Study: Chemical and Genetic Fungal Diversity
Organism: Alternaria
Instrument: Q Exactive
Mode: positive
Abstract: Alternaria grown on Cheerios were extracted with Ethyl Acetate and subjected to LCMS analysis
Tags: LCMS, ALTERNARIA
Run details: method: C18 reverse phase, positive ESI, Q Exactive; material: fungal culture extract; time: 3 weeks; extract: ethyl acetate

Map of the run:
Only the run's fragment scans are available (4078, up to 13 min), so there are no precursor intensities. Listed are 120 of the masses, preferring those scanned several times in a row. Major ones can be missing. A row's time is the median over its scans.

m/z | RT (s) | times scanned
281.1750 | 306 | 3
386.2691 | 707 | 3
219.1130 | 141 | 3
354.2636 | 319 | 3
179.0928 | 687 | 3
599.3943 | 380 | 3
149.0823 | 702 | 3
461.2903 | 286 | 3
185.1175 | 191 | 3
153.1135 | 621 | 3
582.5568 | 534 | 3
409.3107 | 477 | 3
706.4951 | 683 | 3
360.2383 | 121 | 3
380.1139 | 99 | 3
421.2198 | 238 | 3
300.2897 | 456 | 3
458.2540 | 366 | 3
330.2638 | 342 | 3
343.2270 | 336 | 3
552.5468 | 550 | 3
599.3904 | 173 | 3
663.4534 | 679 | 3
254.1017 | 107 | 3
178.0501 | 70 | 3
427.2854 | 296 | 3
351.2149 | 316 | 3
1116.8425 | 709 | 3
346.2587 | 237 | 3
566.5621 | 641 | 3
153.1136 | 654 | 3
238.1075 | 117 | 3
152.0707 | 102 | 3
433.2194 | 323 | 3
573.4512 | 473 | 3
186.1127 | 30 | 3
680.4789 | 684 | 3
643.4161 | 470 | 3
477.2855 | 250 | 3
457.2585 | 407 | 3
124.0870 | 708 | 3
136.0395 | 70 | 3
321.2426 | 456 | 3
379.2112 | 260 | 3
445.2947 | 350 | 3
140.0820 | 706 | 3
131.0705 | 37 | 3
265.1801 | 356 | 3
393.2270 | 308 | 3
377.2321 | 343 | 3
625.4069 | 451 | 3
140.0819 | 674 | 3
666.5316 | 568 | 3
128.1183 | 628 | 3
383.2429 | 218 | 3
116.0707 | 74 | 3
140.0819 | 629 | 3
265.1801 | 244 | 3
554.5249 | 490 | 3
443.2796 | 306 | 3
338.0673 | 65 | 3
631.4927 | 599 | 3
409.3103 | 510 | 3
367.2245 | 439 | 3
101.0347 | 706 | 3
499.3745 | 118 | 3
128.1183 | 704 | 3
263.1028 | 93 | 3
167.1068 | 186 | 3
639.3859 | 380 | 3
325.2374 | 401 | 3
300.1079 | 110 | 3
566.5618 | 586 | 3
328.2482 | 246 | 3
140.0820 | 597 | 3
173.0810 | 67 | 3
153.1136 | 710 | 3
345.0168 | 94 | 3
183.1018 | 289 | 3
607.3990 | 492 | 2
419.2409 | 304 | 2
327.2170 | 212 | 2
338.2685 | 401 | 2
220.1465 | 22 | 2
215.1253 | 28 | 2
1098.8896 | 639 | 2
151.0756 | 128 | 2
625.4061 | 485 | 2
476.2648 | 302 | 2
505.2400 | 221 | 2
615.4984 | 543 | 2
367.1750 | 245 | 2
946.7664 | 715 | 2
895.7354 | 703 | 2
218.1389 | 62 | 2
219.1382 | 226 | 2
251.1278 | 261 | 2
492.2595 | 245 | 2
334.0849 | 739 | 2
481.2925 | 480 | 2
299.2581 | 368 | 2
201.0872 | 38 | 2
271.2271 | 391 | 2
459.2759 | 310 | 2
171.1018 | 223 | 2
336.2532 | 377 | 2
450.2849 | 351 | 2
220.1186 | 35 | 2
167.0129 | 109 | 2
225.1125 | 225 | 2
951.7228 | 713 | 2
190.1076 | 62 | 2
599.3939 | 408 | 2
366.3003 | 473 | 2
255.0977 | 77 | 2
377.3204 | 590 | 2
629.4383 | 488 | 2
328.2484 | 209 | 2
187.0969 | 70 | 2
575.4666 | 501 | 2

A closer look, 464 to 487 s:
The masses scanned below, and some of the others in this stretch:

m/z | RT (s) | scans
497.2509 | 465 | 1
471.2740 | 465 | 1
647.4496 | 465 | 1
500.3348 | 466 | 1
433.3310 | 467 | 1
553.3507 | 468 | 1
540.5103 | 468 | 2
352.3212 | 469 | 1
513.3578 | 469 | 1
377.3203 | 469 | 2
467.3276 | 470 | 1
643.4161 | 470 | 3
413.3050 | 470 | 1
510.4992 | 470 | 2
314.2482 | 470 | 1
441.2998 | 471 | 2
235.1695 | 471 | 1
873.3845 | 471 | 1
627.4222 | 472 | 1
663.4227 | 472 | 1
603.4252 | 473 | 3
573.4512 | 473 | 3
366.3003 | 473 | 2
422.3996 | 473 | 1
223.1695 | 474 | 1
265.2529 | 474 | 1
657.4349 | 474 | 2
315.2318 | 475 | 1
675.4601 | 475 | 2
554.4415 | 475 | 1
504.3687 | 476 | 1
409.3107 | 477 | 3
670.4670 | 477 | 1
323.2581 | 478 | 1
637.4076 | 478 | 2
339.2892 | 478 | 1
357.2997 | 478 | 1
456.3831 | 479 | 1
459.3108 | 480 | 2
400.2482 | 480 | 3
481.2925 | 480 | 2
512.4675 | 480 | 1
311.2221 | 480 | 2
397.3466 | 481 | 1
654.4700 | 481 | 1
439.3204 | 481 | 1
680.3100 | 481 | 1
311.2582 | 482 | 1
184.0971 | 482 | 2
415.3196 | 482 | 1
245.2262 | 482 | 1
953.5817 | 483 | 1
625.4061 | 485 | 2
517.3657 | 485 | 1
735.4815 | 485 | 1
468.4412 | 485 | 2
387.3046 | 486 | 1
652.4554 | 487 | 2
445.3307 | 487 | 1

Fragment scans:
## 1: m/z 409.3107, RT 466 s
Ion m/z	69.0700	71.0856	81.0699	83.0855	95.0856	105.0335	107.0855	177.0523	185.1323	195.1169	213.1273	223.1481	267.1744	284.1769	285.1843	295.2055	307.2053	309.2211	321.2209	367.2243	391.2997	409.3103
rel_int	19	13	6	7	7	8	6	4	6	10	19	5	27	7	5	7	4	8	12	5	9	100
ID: The ion is C28H41O2+. This scan alone may not settle the call. Confidence 0.93.

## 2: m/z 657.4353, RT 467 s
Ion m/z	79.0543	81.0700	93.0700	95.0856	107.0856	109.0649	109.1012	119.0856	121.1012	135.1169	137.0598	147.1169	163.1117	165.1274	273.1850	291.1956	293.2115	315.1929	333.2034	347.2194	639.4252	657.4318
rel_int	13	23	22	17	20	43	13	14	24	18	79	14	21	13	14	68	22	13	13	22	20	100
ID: Ion C37H62NaO8+, likely [M+Na]+ of C37H62O8; structure open. This scan alone may not settle the call. Confidence 0.80.

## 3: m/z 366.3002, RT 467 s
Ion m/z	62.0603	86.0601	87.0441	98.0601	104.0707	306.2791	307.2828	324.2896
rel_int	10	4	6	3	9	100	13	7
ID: Assigned product ions: 324.2896 C20H38NO2+, 306.2791 C20H36NO+, 104.0707 C4H10NO2+, 87.0441 C4H7O2+, 62.0603 C2H8NO+. Ion C22H40NO3+, likely [M+H]+ of C22H39NO3; structure open. Confidence 0.84. Likely class: Fatty Acyls.
Structure candidates for C22H39NO3 [M+H]+, most likely first: CCCCCC=CCC=CCCCCCCCC(=O)NCCOC(C)=O (in silico): 22% | other: 78%

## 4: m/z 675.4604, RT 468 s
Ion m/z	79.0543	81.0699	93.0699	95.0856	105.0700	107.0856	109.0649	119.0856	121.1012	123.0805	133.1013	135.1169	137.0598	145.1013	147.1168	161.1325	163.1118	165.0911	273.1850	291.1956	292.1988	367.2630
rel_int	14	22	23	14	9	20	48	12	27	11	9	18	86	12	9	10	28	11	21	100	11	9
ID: Tentative composition C38H63N2O8+. This ion alone may not settle the call. Confidence 0.50.

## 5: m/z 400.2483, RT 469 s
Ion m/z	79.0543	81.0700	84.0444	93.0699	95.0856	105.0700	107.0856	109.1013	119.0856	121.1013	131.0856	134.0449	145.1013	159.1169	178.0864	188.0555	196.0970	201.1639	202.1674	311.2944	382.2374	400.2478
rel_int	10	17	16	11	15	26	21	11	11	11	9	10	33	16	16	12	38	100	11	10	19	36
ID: Formula C24H33NO4, ion [M+H]+. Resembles Altersetin (CC=CC=CC1C=CC2CC(C)CCC2C1(C)C(O)=C1C(=O)C(C(C)O)N=C1O) but not peak for peak; possibly an isomer. The isomer CC=CC=CC1C=CC2CC(C)CCC2C1(C)C(=O)c1c(O)[nH]c(C(C)O)c1O fits about as well. Class: Organoheterocyclic compounds / Pyrrolines.

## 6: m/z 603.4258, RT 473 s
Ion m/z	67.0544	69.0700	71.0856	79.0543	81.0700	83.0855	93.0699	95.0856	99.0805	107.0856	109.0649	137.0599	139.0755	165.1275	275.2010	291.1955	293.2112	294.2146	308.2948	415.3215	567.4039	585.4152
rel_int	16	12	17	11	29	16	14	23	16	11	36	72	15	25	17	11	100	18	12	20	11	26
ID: Tentative composition C36H59O7+. Confidence 0.77.

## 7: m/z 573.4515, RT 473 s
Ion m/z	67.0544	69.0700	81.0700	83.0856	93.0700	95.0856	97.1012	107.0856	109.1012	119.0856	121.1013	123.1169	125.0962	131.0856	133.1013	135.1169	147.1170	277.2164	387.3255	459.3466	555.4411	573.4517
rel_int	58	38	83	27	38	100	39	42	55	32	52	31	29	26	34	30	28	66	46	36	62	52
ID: The ion is C36H61O5+. Confidence 0.96.

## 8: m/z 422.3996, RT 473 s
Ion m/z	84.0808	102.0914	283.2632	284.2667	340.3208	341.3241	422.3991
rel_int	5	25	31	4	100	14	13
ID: The ion is C27H52NO2+. Confidence 0.96.

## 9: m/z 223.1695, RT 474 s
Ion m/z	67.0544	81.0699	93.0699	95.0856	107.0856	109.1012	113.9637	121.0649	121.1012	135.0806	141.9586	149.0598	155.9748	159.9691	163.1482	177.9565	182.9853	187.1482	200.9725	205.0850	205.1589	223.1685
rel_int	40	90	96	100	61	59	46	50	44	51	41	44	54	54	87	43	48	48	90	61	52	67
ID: Peaks explained: 95.0856 C7H11+, 93.0699 C7H9+, 81.0699 C6H9+. The ion is C14H23O2+. Confidence 1.00.

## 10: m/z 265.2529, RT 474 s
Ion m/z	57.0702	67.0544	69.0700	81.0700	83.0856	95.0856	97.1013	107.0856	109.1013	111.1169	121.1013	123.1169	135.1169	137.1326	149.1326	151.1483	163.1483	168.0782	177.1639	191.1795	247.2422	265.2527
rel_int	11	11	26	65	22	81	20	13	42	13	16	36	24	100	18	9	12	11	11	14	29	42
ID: The ion is C18H33O+. Confidence 1.00.

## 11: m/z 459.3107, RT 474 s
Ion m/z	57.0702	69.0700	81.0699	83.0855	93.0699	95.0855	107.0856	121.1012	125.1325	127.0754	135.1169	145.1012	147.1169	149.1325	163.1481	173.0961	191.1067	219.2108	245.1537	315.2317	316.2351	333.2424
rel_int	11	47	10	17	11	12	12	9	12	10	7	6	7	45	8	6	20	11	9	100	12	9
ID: The ion is C28H43O5+. Confidence 0.98. Likely class: Prenol lipids.

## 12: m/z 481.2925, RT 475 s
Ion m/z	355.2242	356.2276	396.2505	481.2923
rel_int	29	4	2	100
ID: Ion C28H42NaO5+, likely [M+Na]+ of C28H42O5; structure open. Confidence 0.84. Likely class: Prenol lipids.

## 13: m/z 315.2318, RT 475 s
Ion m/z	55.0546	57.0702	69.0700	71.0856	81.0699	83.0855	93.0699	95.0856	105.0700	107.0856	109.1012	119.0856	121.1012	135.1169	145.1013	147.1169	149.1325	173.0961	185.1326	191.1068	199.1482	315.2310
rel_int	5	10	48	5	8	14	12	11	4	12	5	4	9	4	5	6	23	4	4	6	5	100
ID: The ion is C21H31O2+. Confidence 1.00.

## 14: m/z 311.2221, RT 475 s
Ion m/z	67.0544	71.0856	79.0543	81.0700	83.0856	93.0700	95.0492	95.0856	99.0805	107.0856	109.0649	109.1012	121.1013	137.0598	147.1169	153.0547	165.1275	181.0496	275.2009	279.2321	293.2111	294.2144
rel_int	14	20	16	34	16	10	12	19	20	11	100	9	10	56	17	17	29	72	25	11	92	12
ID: The ion is C18H31O4+. Confidence 0.99.

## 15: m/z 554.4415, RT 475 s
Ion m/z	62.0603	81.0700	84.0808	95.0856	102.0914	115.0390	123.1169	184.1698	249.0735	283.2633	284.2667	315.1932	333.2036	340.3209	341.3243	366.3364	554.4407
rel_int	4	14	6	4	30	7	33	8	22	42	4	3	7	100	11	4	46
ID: Fragment formulas: 340.3209 C21H42NO2+, 283.2633 C18H35O2+, 123.1169 C9H15+, 102.0914 C5H12NO+. The ion is C32H60NO6+. Confidence 0.96. Likely class: Fatty Acyls.

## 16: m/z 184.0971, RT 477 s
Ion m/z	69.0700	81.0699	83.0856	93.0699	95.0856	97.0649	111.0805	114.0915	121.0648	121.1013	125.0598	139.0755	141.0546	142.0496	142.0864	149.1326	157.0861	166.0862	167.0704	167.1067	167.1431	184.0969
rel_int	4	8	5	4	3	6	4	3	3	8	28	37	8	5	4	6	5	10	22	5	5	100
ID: The ion is C9H14NO3+. Confidence 1.00.

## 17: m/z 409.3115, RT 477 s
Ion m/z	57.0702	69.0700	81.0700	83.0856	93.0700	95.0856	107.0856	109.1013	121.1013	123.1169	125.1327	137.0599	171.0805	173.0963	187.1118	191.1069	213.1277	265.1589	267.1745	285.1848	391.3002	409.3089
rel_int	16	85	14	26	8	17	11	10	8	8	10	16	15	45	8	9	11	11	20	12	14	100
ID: Tentative composition C28H41O2+. Confidence 0.59.

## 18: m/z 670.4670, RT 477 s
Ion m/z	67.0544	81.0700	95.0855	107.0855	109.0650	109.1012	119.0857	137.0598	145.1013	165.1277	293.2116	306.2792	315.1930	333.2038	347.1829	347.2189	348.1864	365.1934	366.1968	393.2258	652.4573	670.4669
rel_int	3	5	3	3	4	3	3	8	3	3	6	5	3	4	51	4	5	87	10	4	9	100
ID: Small ions: 137.0598 C8H9O2+, 81.0700 C6H9+.

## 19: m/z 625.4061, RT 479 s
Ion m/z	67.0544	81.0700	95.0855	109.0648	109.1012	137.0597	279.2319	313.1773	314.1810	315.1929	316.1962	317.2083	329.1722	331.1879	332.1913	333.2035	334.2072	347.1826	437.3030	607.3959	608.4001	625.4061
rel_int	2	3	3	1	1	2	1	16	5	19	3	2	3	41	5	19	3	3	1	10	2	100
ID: Losses from the precursor: H2O to 607.3959. Small ions: 95.0855 C7H11+, 81.0700 C6H9+, 67.0544 C5H7+.

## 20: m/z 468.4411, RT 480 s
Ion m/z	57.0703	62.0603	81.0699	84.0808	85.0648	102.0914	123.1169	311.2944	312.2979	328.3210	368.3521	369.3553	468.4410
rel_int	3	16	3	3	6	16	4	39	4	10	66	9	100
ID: [M+H]+ of C29H57NO3; probably CCCCCCCCCCCCCCCCCC(=O)OCCN1C(C)(C)CC(O)CC1(C)C or a near isomer. Confidence 0.71. Likely class: Fatty Acyls.

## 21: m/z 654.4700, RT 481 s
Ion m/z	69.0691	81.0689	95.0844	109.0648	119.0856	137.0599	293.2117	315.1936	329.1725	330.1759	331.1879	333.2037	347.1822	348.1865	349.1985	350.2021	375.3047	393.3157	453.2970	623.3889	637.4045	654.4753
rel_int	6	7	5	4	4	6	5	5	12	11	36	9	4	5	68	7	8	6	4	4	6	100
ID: Small ions: 137.0599 C8H9O2+, 119.0856 C9H11+, 109.0648 C7H9O+.

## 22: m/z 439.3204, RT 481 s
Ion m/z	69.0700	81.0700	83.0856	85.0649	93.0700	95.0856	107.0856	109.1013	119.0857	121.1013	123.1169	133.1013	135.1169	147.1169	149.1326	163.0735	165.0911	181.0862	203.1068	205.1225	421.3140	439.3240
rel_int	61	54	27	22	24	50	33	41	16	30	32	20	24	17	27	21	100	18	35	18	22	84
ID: Small ions: 109.1013 C8H13+, 107.0856 C8H11+, 95.0856 C7H11+, 81.0700 C6H9+, 69.0700 C5H9+.

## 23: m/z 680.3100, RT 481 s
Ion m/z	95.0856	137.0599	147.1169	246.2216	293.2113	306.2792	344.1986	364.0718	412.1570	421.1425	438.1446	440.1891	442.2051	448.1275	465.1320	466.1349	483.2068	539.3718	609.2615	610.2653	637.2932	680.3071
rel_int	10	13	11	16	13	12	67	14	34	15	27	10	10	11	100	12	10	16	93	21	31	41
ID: Small ions: 147.1169 C11H15+, 137.0599 C8H9O2+, 95.0856 C7H11+.

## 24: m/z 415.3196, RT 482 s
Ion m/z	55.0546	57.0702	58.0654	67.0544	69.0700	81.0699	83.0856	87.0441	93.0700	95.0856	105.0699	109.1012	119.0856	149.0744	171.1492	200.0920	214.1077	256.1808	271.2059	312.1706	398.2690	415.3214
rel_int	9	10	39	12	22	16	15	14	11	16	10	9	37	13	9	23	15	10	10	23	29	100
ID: Tentative composition C27H43O3+. This scan alone may not settle the call. Confidence 0.81.

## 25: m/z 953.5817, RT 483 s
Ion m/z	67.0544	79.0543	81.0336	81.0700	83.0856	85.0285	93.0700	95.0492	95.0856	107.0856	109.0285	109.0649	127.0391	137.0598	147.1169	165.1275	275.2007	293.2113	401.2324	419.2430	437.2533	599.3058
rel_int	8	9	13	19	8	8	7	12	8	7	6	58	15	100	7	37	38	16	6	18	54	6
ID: Small ions: 165.1275 C11H17O+, 137.0598 C8H9O2+, 127.0391 C6H7O3+, 109.0649 C7H9O+, 81.0700 C6H9+.

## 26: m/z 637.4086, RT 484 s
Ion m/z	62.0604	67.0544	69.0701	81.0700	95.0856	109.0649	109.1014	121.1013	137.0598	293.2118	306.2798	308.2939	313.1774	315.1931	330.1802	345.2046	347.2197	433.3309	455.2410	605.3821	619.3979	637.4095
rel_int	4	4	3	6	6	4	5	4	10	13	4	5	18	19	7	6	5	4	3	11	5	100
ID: Ion C37H58NaO7+, likely [M+Na]+ of C37H58O7; structure open. Confidence 0.83.

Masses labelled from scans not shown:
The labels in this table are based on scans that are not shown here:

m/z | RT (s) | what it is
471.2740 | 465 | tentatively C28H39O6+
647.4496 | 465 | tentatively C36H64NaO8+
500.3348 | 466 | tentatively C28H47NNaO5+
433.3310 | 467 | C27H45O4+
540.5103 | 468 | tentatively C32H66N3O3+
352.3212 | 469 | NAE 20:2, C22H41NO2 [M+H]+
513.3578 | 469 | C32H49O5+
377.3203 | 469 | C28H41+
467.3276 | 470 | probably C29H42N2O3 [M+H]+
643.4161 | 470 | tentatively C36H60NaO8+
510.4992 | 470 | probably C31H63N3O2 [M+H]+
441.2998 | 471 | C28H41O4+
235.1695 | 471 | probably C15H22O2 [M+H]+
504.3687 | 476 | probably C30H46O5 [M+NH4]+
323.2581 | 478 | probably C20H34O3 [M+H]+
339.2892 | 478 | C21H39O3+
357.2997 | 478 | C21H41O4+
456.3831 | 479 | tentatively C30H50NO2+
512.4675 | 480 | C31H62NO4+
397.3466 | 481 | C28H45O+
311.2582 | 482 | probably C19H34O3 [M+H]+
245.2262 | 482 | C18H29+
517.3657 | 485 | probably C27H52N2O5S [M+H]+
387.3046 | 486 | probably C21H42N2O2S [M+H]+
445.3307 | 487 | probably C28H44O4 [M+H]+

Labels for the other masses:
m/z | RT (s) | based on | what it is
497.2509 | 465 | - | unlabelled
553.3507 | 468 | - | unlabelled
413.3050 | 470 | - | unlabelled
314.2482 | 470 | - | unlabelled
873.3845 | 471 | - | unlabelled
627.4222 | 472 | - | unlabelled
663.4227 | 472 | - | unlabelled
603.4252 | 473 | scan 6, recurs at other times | tentatively C36H59O7+ (perhaps background, or a peak's tail)
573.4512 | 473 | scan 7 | C36H61O5+
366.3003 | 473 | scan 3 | probably C22H39NO3 [M+H]+
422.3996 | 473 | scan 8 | C27H52NO2+
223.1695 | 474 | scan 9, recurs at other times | C14H23O2+ (perhaps background, or a peak's tail)
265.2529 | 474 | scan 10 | C18H33O+
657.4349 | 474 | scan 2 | probably C37H62O8 [M+Na]+
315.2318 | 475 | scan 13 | C21H31O2+
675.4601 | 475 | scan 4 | tentatively C38H63N2O8+
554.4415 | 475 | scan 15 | C32H60NO6+
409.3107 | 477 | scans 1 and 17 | probably C28H41O2+
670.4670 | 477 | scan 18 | unlabelled
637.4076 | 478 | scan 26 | probably C37H58O7 [M+Na]+
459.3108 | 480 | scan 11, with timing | probably [M+H]+ of the molecule that gives 481.2925 (C28H42O5)
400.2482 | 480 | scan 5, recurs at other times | tentatively Altersetin or an isomer, C24H33NO4 [M+H]+ (perhaps background, or a peak's tail)
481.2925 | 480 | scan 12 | probably C28H42O5 [M+Na]+
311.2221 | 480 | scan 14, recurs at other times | C18H31O4+ (perhaps background, or a peak's tail)
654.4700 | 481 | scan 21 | unlabelled
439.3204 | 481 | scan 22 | unlabelled
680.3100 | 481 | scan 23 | unlabelled
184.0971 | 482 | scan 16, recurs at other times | C9H14NO3+ (perhaps background, or a peak's tail)
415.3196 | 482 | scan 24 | tentatively C27H43O3+
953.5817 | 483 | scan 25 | unlabelled
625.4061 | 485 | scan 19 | unlabelled
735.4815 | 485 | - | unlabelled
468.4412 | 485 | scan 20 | likely CCCCCCCCCCCCCCCCCC(=O)OCCN1C(C)(C)CC(O)CC1(C)C or an isomer, C29H57NO3 [M+H]+, usually a lab contaminant
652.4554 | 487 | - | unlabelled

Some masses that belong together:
- At 480 s, 2 masses probably come from one molecule, C28H42O5: 481.2925 [M+Na]+ and 459.3108 [M+H]+.